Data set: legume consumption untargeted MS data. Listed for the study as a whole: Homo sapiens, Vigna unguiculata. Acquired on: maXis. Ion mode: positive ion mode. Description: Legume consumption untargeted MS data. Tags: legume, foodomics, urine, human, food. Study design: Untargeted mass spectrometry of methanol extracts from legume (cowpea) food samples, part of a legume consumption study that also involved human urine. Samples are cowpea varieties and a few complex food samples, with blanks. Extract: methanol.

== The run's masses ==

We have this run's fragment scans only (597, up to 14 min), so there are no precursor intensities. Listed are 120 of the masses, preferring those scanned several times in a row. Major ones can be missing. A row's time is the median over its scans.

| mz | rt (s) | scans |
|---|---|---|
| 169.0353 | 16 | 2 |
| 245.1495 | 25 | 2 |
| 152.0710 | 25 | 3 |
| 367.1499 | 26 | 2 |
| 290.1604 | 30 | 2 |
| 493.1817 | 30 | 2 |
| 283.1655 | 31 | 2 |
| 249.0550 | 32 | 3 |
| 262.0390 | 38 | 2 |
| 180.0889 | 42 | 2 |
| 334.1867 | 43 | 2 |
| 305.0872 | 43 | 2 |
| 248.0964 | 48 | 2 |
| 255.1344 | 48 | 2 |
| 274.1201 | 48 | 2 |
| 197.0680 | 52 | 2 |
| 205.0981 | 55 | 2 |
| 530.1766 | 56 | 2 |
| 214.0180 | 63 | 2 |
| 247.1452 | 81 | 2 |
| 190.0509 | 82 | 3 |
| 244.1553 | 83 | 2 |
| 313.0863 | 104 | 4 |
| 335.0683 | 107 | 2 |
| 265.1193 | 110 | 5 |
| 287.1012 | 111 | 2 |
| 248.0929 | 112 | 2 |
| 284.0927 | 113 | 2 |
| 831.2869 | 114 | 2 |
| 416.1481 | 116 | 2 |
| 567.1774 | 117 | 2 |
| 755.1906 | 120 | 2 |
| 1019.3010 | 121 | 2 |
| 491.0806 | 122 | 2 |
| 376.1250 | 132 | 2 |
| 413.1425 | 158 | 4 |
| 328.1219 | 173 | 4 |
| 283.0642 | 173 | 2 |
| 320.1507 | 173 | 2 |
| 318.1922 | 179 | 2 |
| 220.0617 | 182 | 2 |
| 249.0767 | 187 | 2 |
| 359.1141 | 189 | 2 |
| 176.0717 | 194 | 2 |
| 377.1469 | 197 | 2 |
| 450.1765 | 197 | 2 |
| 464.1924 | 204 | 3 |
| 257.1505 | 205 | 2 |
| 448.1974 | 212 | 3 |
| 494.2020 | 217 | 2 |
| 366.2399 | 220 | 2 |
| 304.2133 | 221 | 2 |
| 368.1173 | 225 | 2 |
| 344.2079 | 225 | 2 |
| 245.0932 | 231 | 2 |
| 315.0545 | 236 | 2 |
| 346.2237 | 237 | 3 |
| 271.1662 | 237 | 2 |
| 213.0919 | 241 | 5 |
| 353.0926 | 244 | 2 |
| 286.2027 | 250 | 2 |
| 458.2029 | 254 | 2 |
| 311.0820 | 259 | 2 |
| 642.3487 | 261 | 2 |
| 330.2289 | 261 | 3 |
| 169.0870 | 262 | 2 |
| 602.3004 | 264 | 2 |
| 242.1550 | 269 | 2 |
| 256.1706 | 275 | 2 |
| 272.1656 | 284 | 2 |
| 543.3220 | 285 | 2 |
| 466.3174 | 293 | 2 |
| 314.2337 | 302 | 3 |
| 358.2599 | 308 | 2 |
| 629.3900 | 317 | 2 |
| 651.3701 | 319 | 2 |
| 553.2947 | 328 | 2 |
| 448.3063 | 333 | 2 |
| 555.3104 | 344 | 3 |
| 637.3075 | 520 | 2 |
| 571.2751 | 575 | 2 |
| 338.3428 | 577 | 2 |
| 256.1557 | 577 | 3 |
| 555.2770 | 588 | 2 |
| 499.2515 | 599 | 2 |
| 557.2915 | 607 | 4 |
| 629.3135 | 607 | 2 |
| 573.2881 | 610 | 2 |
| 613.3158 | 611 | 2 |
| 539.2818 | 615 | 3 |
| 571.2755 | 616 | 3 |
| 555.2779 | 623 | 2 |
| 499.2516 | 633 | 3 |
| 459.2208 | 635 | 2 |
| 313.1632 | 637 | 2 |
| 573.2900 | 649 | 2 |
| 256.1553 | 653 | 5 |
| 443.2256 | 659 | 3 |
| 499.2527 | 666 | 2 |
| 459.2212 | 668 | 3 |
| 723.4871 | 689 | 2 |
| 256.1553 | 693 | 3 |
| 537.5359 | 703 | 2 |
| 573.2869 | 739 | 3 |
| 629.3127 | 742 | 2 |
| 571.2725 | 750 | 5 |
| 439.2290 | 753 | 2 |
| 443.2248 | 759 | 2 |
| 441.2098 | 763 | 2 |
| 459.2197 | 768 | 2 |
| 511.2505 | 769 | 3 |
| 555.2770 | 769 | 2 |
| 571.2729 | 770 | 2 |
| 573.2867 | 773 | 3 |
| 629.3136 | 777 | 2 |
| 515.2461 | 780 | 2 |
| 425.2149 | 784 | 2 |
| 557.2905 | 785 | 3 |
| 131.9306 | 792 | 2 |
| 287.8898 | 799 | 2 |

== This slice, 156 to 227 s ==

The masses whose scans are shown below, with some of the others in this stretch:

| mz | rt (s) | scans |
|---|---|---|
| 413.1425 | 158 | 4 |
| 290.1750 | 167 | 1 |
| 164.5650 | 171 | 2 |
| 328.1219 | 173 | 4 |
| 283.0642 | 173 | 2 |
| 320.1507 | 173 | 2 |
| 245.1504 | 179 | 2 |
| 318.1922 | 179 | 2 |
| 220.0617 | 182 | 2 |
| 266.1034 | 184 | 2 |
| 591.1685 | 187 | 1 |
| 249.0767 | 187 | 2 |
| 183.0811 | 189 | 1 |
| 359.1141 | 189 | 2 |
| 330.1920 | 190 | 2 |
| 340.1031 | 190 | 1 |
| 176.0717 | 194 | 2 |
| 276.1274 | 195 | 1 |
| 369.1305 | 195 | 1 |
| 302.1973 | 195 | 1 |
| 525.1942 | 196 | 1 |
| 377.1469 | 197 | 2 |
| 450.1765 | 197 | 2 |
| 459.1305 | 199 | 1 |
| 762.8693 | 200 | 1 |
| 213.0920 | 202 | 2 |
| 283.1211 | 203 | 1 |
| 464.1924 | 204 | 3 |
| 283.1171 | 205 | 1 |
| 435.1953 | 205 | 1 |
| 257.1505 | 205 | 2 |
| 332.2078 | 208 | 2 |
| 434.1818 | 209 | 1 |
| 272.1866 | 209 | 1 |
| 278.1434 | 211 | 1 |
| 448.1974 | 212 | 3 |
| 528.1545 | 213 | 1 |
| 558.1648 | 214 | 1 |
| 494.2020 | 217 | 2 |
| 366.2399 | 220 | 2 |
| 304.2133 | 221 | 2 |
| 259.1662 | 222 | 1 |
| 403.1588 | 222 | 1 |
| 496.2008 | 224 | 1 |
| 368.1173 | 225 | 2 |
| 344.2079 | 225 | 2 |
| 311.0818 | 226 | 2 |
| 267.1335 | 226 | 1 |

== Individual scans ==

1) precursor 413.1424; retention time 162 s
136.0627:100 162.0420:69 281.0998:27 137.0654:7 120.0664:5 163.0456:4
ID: Level 2: N6-Threonylcarbamoyladenosine | C15H20N6O8 | [M+H]+ | CC(O)C(NC(=O)Nc1ncnc2c1ncn2C1OC(CO)C(O)C1O)C(=O)O.
Peak formulas, by exact mass: 120.0664 C4H10NO3+ (*NC(C(=O)O)C(C)O) | 136.0627 C5H6N5+ protonated adenine | 162.0420 C6H4N5O+

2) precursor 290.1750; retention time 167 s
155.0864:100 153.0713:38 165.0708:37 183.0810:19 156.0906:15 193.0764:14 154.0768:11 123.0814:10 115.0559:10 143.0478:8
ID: Tentative composition C17H24NO3+. Confidence 0.89.
Peak formulas, by exact mass: 115.0559 C9H7+ | 153.0713 C12H9+ | 155.0864 C12H11+

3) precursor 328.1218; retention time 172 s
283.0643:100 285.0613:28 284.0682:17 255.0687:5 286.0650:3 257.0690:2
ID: C18H18ClN3O, seen as [M+H]+; assigned to desethylamodiaquine, CCNCc1cc(Nc2ccnc3cc(Cl)ccc23)ccc1O. Confidence 0.93.
Peak formulas, by exact mass: 283.0643 C16H12ClN2O+ loss of C2H7N
Candidates for C18H18ClN3O [M+H]+, with the chance of each: desethylamodiaquine, CCNCc1cc(Nc2ccnc3cc(Cl)ccc23)ccc1O, p=93% | CN(C)Cc1cc(Nc2ccnc3cc(Cl)ccc23)ccc1O, p=4% | other, p=3%

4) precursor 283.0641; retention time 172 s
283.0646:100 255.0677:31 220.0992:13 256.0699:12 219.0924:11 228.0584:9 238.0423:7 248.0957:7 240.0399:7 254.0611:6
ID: Tentative composition C16H12ClN2O+.

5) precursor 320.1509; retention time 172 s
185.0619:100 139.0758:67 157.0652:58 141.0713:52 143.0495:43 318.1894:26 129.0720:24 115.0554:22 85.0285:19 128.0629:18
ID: Small ions: 141.0713 C11H9+, 115.0554 C9H7+, 85.0285 C4H5O2+.

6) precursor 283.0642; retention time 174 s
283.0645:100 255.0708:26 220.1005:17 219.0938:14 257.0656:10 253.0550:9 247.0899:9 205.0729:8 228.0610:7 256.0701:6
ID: C16H12ClN2O+; most likely C16H11ClN2O as [M+H]+. No structure assigned.

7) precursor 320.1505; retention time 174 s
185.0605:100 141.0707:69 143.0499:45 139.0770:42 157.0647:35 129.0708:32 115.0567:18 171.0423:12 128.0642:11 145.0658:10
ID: Small ions: 141.0707 C11H9+, 129.0708 C10H9+.

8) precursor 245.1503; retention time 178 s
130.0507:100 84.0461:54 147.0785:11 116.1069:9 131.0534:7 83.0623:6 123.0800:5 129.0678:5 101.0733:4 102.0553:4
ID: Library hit: CCCCCC(=O)NC(CCC(N)=O)C(=O)O; C11H20N2O4; [M+H]+.
Peak formulas, by exact mass: 102.0553 C4H8NO2+ | 116.1069 C6H14NO+ (*NC(=O)CCCCC) | 130.0507 C5H8NO3+ (*C(CCC(N)=O)C(=O)O)

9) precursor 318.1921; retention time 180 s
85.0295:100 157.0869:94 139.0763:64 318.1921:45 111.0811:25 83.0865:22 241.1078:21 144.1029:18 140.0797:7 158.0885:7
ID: Lipid: CAR 8:1;O2 (C15H27NO6, [M+H]+).
Peak formulas, by exact mass: 83.0865 C6H11+ | 85.0295 C4H5O2+ | 111.0811 C7H11O+ | 139.0763 C8H11O2+ | 144.1029 C7H14NO2+ | 157.0869 C8H13O3+ | 241.1078 C12H17O5+ | 318.1921 C15H28NO6+ (precursor)

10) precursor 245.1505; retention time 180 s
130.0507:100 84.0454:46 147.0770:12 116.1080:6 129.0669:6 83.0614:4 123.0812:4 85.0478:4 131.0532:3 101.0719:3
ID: Likely hexanoylglutamine, CCCCCC(=O)NC(CCC(N)=O)C(=O)O (C11H20N2O4, [M+H]+). Confidence 0.78.
Peak formulas, by exact mass: 83.0614 C4H7N2+ | 84.0454 C4H6NO+ | 116.1080 C6H14NO+ (*NC(=O)CCCCC) | 129.0669 C5H9N2O2+ | 130.0507 C5H8NO3+ (*C(CCC(N)=O)C(=O)O) | 147.0770 C5H11N2O3+ (*NC(CCC(N)=O)C(=O)O)
Candidates for C11H20N2O4 [M+H]+, with the chance of each: hexanoylglutamine, CCCCCC(=O)NC(CCC(N)=O)C(=O)O, p=78% | other, p=22%

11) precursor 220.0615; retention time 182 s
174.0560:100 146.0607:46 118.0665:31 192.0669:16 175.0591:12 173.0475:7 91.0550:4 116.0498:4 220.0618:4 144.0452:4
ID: C11H10NO4+; most likely C11H9NO4 as [M+H]+. No structure assigned. Confidence 0.99.
Peak formulas, by exact mass: 91.0550 C7H7+ | 116.0498 C8H6N+ | 118.0665 C8H8N+ | 146.0607 C9H8NO+ loss of C2H2O3 | 174.0560 C10H8NO2+ loss of CH2O2 | 192.0669 C10H10NO3+ loss of CO | 220.0618 C11H10NO4+ (precursor)
Candidates for C11H9NO4 [M+H]+, with the chance of each: 4-hydroxy-8-methoxyquinoline-2-carboxylic acid, COc1cccc2c(O)cc(C(=O)O)nc12, p=40% | 2-(8-hydroxy-4-oxo-1H-quinolin-2-yl)acetic acid, O=C(O)Cc1cc(=O)c2cccc(O)c2[nH]1, p=4% | other, p=56%

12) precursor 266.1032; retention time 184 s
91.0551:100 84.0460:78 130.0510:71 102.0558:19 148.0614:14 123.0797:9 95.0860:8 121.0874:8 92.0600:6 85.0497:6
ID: Likely N-Phenylacetylglutamic acid, O=C(O)CCC(NC(=O)Cc1ccccc1)C(=O)O (C13H15NO5, [M+H]+). Confidence 0.83.
Peak formulas, by exact mass: 91.0551 C7H7+ benzyl/tropylium | 95.0860 C7H11+ | 102.0558 C4H8NO2+ | 130.0510 C5H8NO3+ | 148.0614 C5H10NO4+ (*NC(CCC(=O)O)C(=O)O)
Candidates for C13H15NO5 [M+H]+, with the chance of each: N-Phenylacetylglutamic acid, O=C(O)CCC(NC(=O)Cc1ccccc1)C(=O)O, p=83% | other, p=17%

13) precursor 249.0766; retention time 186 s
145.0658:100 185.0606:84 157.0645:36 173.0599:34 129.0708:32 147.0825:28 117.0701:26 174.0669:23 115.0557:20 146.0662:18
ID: Composition C13H13O5+; not identified further. This ion alone may not settle the call. Confidence 0.96.
Peak formulas, by exact mass: 115.0557 C9H7+ | 117.0701 C9H9+ | 129.0708 C10H9+ | 145.0658 C10H9O+ | 173.0599 C11H9O2+ loss of C2H4O3 | 185.0606 C12H9O2+ loss of CH2O2 + H2O

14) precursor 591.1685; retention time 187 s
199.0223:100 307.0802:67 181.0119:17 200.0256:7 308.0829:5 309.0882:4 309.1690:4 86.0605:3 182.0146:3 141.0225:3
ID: Tentative composition C26H32NaO14+. Confidence 0.90.
Peak formulas, by exact mass: 181.0119 C6H6NaO5+ | 199.0223 C6H8NaO6+ | 307.0802 C13H16NaO7+

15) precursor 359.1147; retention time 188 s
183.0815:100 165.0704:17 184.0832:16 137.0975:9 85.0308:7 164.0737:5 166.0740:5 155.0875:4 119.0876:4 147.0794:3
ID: Tentative composition C19H19O7+. Confidence 0.81.
Peak formulas, by exact mass: 137.0975 C9H13O+ | 165.0704 C13H9+ | 183.0815 C13H11O+
Candidates, with the chance of each: O=C(O)C1OC(Oc2ccc3c(c2)Cc2ccccc2-3)C(O)C(O)C1O as [M+H]+, p=19% | O=C(O)C1OC(OCc2cccc(Oc3ccccc3)c2)C(O)C(O)C1O as [M+H-H2O]+, p=4% | other, p=77%

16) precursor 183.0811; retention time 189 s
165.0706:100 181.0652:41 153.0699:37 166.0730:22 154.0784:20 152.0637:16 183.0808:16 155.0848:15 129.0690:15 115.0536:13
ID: Tentative composition C13H11O+. This spectrum alone may not be enough to confirm it. Confidence 0.84.
Peak formulas, by exact mass: 152.0637 C12H8+• | 153.0699 C12H9+ loss of CH2O | 154.0784 C12H10+• | 165.0706 C13H9+ loss of H2O | 183.0808 C13H11O+ (precursor)

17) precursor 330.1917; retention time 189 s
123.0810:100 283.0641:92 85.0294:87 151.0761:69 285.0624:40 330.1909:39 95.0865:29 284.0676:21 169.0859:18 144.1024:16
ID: [M+H]+ of CAR 9:2;O2, C16H27NO6 (rule-based lipid annotation).
Peak formulas, by exact mass: 85.0294 C4H5O2+ | 95.0865 C7H11+ | 144.1024 C7H14NO2+ | 151.0761 C9H11O2+ | 330.1909 C16H28NO6+ (precursor)

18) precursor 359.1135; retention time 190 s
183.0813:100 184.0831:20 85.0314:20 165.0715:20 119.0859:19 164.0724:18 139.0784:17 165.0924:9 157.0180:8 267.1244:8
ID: Tentative composition C19H19O7+. Confidence 0.81.
Peak formulas, by exact mass: 119.0859 C9H11+ | 165.0715 C13H9+ | 165.0924 C10H13O2+ | 183.0813 C13H11O+
Candidates, with the chance of each: O=C(O)C1OC(Oc2ccc3c(c2)Cc2ccccc2-3)C(O)C(O)C1O as [M+H]+, p=19% | O=C(O)C1OC(OCc2cccc(Oc3ccccc3)c2)C(O)C(O)C1O as [M+H-H2O]+, p=4% | other, p=77%

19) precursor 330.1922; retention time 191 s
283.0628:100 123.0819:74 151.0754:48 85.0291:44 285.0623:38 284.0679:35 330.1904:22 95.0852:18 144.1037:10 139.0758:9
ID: Lipid: CAR 9:2;O2 (C16H27NO6, [M+H]+). The places of the oxygens and of any double bond are not determined.
Peak formulas, by exact mass: 85.0291 C4H5O2+ | 95.0852 C7H11+ | 139.0758 C8H11O2+ | 144.1037 C7H14NO2+ | 151.0754 C9H11O2+ | 330.1904 C16H28NO6+ (precursor)

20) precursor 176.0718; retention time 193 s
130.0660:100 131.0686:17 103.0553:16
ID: C10H10NO2+; most likely C10H9NO2 as [M+H]+. No structure assigned. Confidence 1.00.
Peak formulas, by exact mass: 103.0553 C8H7+ loss of C2H3NO2 | 130.0660 C9H8N+ loss of CH2O2
Candidates for C10H9NO2 [M+H]+, with the chance of each: Indole-3-acetic acid, O=C(O)Cc1c[nH]c2ccccc12, p=44% | other, p=56%

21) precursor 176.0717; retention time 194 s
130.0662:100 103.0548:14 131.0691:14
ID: Composition C10H10NO2+; not identified further. Confidence 1.00. Class: Indoles and derivatives.
Peak formulas, by exact mass: 103.0548 C8H7+ loss of C2H3NO2 | 130.0662 C9H8N+ loss of CH2O2

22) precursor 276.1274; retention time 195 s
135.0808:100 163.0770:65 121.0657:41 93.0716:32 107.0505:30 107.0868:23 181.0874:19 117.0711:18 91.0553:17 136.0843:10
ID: Tentative composition C12H22NO4S+. Confidence 0.66.
Peak formulas, by exact mass: 91.0553 C7H7+ | 107.0505 C7H7O+ | 107.0868 C8H11+ | 117.0711 C9H9+ | 121.0657 C8H9O+ | 135.0808 C9H11O+ | 163.0770 C10H11O2+ | 181.0874 C10H13O3+

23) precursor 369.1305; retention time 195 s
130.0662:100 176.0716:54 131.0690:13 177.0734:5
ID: C16H21N2O8+; most likely C16H17NO8 as [M+NH4]+. No structure assigned. Confidence 0.99.
Peak formulas, by exact mass: 130.0662 C9H8N+ | 176.0716 C10H10NO2+
Candidates for C16H17NO8 [M+NH4]+, with the chance of each: O=C(O)Cc1cn(C2OC(C(=O)O)C(O)C(O)C2O)c2ccccc12 (in silico), p=13% | Indolylacetylglucuronide, O=C(Cc1c[nH]c2ccccc12)OC1OC(C(=O)O)C(O)C(O)C1O, p=5% | other, p=82%

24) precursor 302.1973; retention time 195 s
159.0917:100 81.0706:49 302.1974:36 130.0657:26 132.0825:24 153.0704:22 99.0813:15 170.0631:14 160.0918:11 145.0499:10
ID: Tentative composition C15H28NO5+. This spectrum alone may not be enough to confirm it. Confidence 0.76.
Peak formulas, by exact mass: 81.0706 C6H9+ | 99.0813 C6H11O+ | 130.0657 C9H8N+ | 132.0825 C9H10N+ | 145.0499 C6H9O4+ | 153.0704 C12H9+ | 302.1974 C15H28NO5+ (precursor)

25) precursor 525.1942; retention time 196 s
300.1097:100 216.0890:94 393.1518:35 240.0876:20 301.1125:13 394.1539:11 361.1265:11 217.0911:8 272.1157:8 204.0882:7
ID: Tentatively COC(=O)NC(C(=O)OC)C(O)Cc1c(C)nc2n(C)c3c(ncn3C3OC(CO)C(O)C3O)c(=O)n12 (C21H28N6O10, [M+H]+). Confidence 0.56.
Peak formulas, by exact mass: 204.0882 C8H14NO5+ | 240.0876 C11H14NO5+ | 393.1518 C15H25N2O10+
Candidates for C21H28N6O10 [M+H]+, with the chance of each: COC(=O)NC(C(=O)OC)C(O)Cc1c(C)nc2n(C)c3c(ncn3C3OC(CO)C(O)C3O)c(=O)n12, p=56% | other, p=44%

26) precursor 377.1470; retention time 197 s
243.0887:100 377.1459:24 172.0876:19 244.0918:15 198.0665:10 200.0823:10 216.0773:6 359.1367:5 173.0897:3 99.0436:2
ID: [M+H]+ of Riboflavin (C17H20N4O6); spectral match. Cc1cc2nc3c(=O)[nH]c(=O)nc-3n(CC(O)C(O)C(O)CO)c2cc1C.
Peak formulas, by exact mass: 172.0876 C10H10N3+ | 198.0665 C11H8N3O+ | 200.0823 C11H10N3O+ | 359.1367 C17H19N4O5+ loss of H2O | 377.1459 C17H21N4O6+ (precursor)

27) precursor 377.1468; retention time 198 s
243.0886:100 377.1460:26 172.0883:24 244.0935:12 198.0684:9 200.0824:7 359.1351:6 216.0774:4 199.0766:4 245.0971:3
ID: Riboflavin, C17H20N4O6, [M+H]+, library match (level 2). SMILES c1c(C)c(C)cc2nc3c(=O)[nH]c(=O)nc-3n(CC(O)C(O)C(O)CO)c12.
Peak formulas, by exact mass: 172.0883 C10H10N3+ | 200.0824 C11H10N3O+ | 377.1460 C17H21N4O6+ (precursor)

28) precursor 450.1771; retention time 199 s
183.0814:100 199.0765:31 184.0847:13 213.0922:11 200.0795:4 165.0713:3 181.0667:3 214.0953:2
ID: No annotation.

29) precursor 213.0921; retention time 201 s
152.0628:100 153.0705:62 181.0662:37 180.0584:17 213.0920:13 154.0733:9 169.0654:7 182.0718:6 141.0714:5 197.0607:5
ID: Composition C14H13O2+; not identified further. Confidence 1.00. Class: Phenols.
Peak formulas, by exact mass: 141.0714 C11H9+ loss of C3H4O2 | 152.0628 C12H8+• | 153.0705 C12H9+ loss of C2H4O2 | 169.0654 C12H9O+ loss of C2H4O | 180.0584 C13H8O+• | 181.0662 C13H9O+ loss of CH4O | 197.0607 C13H9O2+ loss of CH4 | 213.0920 C14H13O2+ (precursor)

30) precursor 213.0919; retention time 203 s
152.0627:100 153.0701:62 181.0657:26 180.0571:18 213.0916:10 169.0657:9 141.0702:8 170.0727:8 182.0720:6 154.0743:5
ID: Composition C14H13O2+; not identified further. Confidence 1.00.
Peak formulas, by exact mass: 141.0702 C11H9+ loss of C3H4O2 | 152.0627 C12H8+• | 153.0701 C12H9+ loss of C2H4O2 | 169.0657 C12H9O+ loss of C2H4O | 180.0571 C13H8O+• | 181.0657 C13H9O+ loss of CH4O | 213.0916 C14H13O2+ (precursor)

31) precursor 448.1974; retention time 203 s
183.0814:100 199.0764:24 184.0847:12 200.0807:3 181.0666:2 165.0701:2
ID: Tentative composition C23H30NO8+. Confidence 0.64.
Peak formulas, by exact mass: 183.0814 C13H11O+ | 199.0764 C13H11O2+

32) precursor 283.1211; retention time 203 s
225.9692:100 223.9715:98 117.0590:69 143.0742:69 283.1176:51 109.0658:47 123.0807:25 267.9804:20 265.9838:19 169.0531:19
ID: Small ions: 109.0658 C7H9O+.

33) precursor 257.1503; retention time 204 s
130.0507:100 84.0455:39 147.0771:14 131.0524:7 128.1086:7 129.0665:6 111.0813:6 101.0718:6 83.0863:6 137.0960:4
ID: C12H21N2O4+; most likely C12H20N2O4 as [M+H]+. No structure assigned. Confidence 0.72.
Peak formulas, by exact mass: 83.0863 C6H11+ | 84.0455 C4H6NO+ | 101.0718 C4H9N2O+ | 111.0813 C7H11O+ | 128.1086 C7H14NO+ | 129.0665 C5H9N2O2+ | 130.0507 C5H8NO3+ | 147.0771 C5H11N2O3+
Candidates for C12H20N2O4 [M+H]+, with the chance of each: N(2)-[(2E)-3-methylhex-2-enoyl]-glutamine, CCCC(C)=CC(=O)NC(CCC(N)=O)C(=O)O, p=17% | 5-amino-2-(hept-2-enoylamino)-5-oxopentanoic acid, CCCCC=CC(=O)NC(CCC(N)=O)C(=O)O (in silico), p=6% | other, p=77%

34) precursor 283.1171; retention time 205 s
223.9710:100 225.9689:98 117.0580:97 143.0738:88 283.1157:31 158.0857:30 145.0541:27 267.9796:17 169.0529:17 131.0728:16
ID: Not annotated.

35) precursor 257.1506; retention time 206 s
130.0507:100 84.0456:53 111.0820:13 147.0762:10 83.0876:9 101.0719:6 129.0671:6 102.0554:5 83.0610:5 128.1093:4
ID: C12H21N2O4+; most likely C12H20N2O4 as [M+H]+. No structure assigned. Confidence 0.72. Class: Carboxylic acids and derivatives.
Peak formulas, by exact mass: 83.0610 C4H7N2+ | 84.0456 C4H6NO+ | 101.0719 C4H9N2O+ | 102.0554 C4H8NO2+ | 111.0820 C7H11O+ | 129.0671 C5H9N2O2+ | 130.0507 C5H8NO3+
Candidates for C12H20N2O4 [M+H]+, with the chance of each: N(2)-[(2E)-3-methylhex-2-enoyl]-glutamine, CCCC(C)=CC(=O)NC(CCC(N)=O)C(=O)O, p=17% | 5-amino-2-(hept-2-enoylamino)-5-oxopentanoic acid, CCCCC=CC(=O)NC(CCC(N)=O)C(=O)O (in silico), p=6% | other, p=77%

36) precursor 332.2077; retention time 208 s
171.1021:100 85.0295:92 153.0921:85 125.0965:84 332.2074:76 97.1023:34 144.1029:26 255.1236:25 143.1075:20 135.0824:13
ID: Level 3: CAR 9:1;O2 | C16H29NO6 | [M+H]+.
Peak formulas, by exact mass: 85.0295 C4H5O2+ | 97.1023 C7H13+ | 125.0965 C8H13O+ | 143.1075 C8H15O2+ | 144.1029 C7H14NO2+ | 153.0921 C9H13O2+ | 171.1021 C9H15O3+ | 255.1236 C13H19O5+ | 332.2074 C16H30NO6+ (precursor)

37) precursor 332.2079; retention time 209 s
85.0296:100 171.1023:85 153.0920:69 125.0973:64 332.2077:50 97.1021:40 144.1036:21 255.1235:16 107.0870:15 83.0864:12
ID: Level 3: CAR 9:1;O2 | C16H29NO6 | [M+H]+. Only the carbons, unsaturation and extra oxygens of the chain are known.
Peak formulas, by exact mass: 83.0864 C6H11+ | 85.0296 C4H5O2+ | 97.1021 C7H13+ | 107.0870 C8H11+ | 125.0973 C8H13O+ | 144.1036 C7H14NO2+ | 153.0920 C9H13O2+ | 171.1023 C9H15O3+ | 255.1235 C13H19O5+ | 332.2077 C16H30NO6+ (precursor)

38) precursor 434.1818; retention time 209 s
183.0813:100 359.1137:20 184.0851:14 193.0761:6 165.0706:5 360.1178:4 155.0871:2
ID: Tentative composition C22H28NO8+. Confidence 0.68.
Peak formulas, by exact mass: 165.0706 C13H9+ | 183.0813 C13H11O+ | 359.1137 C19H19O7+ loss of C3H9NO

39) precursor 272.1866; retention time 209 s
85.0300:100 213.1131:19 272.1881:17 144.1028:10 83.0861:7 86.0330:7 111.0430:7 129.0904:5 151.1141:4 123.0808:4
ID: CAR 7:1, C14H25NO4, [M+H]+; acylcarnitine by its class-specific fragments. Double-bond position and branching are not determined.
Peak formulas, by exact mass: 83.0861 C6H11+ | 144.1028 C7H14NO2+ | 213.1131 C11H17O4+ loss of C3H9N | 272.1881 C14H26NO4+ (precursor)

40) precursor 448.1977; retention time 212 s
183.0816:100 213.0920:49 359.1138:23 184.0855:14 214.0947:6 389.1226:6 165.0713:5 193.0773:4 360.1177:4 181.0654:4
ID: Tentative composition C23H30NO8+. Confidence 0.64.
Peak formulas, by exact mass: 165.0713 C13H9+ | 183.0816 C13H11O+ | 213.0920 C14H13O2+ | 359.1138 C19H19O7+ loss of C4H11NO

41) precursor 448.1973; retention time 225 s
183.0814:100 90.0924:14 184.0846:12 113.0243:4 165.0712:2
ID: Tentative composition C23H30NO8+. Confidence 0.64. Class: Organooxygen compounds.
Peak formulas, by exact mass: 183.0814 C13H11O+

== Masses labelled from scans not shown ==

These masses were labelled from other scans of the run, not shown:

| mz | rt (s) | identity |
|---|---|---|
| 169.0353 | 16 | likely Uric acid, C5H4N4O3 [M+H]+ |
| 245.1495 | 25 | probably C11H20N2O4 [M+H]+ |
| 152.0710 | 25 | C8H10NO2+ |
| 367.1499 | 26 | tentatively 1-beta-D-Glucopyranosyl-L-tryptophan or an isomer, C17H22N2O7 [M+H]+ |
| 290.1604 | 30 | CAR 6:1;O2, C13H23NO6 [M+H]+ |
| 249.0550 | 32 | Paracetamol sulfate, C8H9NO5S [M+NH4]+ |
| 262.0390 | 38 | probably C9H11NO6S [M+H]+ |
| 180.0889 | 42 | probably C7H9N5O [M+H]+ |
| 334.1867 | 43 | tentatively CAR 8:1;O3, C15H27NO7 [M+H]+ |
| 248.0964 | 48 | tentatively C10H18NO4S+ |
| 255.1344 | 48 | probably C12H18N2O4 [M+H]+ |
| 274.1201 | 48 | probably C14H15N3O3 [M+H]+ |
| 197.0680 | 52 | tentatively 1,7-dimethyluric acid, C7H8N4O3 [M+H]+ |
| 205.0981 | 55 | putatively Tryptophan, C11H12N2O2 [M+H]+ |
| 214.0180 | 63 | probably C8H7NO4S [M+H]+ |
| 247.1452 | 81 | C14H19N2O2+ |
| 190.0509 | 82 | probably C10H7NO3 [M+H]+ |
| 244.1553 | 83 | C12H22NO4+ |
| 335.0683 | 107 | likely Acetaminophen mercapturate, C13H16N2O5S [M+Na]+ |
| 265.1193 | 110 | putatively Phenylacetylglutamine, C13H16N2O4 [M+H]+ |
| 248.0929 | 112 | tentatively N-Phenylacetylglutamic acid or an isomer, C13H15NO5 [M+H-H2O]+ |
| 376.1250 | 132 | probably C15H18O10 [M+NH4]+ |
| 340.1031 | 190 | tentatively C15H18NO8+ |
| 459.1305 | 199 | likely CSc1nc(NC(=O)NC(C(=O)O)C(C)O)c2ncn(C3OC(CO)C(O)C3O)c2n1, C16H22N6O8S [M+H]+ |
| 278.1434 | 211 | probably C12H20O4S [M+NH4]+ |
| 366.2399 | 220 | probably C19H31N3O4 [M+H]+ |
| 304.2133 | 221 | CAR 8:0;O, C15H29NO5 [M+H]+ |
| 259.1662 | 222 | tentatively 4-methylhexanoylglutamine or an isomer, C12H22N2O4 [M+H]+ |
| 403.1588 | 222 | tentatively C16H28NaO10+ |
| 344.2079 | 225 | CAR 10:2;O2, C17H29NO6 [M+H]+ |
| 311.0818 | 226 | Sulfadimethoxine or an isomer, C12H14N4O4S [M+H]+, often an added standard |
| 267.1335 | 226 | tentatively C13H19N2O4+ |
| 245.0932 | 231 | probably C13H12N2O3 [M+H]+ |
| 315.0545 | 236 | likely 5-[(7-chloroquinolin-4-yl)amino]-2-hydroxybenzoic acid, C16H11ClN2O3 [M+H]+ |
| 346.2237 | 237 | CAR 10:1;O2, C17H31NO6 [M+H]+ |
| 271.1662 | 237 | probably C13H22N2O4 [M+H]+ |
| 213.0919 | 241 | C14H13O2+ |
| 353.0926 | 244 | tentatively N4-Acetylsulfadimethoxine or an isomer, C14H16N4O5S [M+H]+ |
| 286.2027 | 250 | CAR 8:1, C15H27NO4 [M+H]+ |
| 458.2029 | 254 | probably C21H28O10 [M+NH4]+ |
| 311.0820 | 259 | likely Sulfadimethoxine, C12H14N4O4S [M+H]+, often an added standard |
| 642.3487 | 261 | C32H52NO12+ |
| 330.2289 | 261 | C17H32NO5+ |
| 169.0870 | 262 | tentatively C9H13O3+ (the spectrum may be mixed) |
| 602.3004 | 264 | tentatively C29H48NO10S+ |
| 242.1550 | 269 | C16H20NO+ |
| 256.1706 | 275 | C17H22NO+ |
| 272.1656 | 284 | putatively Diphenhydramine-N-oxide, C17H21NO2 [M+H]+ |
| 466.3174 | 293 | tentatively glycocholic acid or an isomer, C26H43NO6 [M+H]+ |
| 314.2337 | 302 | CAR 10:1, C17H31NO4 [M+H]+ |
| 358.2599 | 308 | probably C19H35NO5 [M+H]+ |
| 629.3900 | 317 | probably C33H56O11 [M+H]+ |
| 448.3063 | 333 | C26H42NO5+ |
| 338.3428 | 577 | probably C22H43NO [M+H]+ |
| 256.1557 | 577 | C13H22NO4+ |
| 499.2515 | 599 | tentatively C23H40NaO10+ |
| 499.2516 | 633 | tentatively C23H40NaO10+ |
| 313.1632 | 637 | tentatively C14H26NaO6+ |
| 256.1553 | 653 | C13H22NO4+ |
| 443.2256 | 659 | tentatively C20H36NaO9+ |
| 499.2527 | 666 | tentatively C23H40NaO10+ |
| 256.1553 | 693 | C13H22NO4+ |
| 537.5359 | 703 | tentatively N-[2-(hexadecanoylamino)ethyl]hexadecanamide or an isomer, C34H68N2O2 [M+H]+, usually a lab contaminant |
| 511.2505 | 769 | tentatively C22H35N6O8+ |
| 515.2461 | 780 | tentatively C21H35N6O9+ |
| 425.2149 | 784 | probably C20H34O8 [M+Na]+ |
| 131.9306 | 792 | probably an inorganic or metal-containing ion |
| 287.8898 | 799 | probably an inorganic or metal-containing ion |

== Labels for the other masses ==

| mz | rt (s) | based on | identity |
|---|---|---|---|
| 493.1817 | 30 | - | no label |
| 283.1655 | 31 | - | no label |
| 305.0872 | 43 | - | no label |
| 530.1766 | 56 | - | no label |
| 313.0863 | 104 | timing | probably [M+H]+ of the molecule that gives 335.0683 (likely Acetaminophen mercapturate) |
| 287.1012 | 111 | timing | probably [M+Na]+ of the molecule that gives 265.1193 (putatively Phenylacetylglutamine) |
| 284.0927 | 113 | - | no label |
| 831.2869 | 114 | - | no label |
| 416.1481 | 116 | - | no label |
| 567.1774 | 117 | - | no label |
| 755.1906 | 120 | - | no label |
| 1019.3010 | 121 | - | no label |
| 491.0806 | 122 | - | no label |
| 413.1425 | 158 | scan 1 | putatively N6-Threonylcarbamoyladenosine, C15H20N6O8 [M+H]+ |
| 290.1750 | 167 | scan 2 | tentatively C17H24NO3+ |
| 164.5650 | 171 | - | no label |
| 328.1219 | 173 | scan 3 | desethylamodiaquine, C18H18ClN3O [M+H]+ |
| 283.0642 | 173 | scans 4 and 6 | probably C16H11ClN2O [M+H]+ |
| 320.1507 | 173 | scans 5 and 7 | no label |
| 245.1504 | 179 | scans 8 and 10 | putatively CCCCCC(=O)NC(CCC(N)=O)C(=O)O, C11H20N2O4 [M+H]+ |
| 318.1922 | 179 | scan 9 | CAR 8:1;O2, C15H27NO6 [M+H]+ |
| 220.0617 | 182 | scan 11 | probably C11H9NO4 [M+H]+ |
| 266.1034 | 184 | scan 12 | likely N-Phenylacetylglutamic acid, C13H15NO5 [M+H]+ |
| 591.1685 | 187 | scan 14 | tentatively C26H32NaO14+ |
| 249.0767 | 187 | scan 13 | probably C13H13O5+ |
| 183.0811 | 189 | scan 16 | tentatively C13H11O+ |
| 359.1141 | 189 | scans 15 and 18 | tentatively C19H19O7+ |
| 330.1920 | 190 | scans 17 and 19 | CAR 9:2;O2, C16H27NO6 [M+H]+ |
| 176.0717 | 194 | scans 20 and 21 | probably C10H9NO2 [M+H]+ |
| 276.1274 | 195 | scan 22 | tentatively C12H22NO4S+ |
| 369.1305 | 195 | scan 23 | probably C16H17NO8 [M+NH4]+ |
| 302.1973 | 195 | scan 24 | tentatively C15H28NO5+ |
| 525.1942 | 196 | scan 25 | tentatively COC(=O)NC(C(=O)OC)C(O)Cc1c(C)nc2n(C)c3c(ncn3C3OC(CO)C(O)C3O)c(=O)n12, C21H28N6O10 [M+H]+ |
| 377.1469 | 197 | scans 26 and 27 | putatively Riboflavin, C17H20N4O6 [M+H]+ |
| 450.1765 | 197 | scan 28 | no label |
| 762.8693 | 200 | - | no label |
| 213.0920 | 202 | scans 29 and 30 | C14H13O2+ |
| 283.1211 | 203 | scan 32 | no label |
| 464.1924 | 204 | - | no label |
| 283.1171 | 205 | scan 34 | no label |
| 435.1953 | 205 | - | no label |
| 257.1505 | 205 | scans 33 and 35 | probably C12H20N2O4 [M+H]+ |
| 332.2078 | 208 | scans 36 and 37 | CAR 9:1;O2, C16H29NO6 [M+H]+ |
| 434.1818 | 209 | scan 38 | tentatively C22H28NO8+ |
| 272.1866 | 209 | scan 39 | CAR 7:1, C14H25NO4 [M+H]+ |
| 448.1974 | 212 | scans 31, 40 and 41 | tentatively C23H30NO8+ |
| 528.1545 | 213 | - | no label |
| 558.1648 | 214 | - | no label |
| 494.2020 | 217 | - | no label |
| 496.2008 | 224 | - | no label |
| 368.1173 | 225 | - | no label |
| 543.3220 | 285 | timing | probably [2M+H]+ of the molecule that gives 272.1656 (putatively Diphenhydramine-N-oxide) |
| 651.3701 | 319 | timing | probably [M+Na]+ of the molecule that gives 629.3900 (C33H56O11) |
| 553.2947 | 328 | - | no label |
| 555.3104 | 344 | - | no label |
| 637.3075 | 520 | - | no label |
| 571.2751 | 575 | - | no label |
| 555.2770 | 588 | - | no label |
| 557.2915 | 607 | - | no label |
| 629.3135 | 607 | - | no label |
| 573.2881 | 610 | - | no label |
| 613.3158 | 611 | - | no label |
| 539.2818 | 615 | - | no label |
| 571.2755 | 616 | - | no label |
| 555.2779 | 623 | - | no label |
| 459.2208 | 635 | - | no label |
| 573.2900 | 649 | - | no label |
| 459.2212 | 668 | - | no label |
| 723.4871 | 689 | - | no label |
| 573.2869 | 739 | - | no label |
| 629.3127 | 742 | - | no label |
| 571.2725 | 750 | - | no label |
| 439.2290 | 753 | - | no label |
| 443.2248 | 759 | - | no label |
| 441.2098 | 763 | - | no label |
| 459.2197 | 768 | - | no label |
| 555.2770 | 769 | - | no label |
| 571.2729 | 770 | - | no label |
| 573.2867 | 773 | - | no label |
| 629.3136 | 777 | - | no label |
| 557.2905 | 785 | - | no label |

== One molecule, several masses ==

- At 107 s, 2 masses probably come from one molecule, likely Acetaminophen mercapturate (C13H16N2O5S): 335.0683 [M+Na]+ and 313.0863 [M+H]+.
- At 110 s, 2 masses probably come from one molecule, putatively Phenylacetylglutamine (C13H16N2O4): 265.1193 [M+H]+ and 287.1012 [M+Na]+.
- At 284 s, 2 masses probably come from one molecule, putatively Diphenhydramine-N-oxide (C17H21NO2): 272.1656 [M+H]+ and 543.3220 [2M+H]+.
- At 317 s, 2 masses probably come from one molecule, C33H56O11: 629.3900 [M+H]+ and 651.3701 [M+Na]+.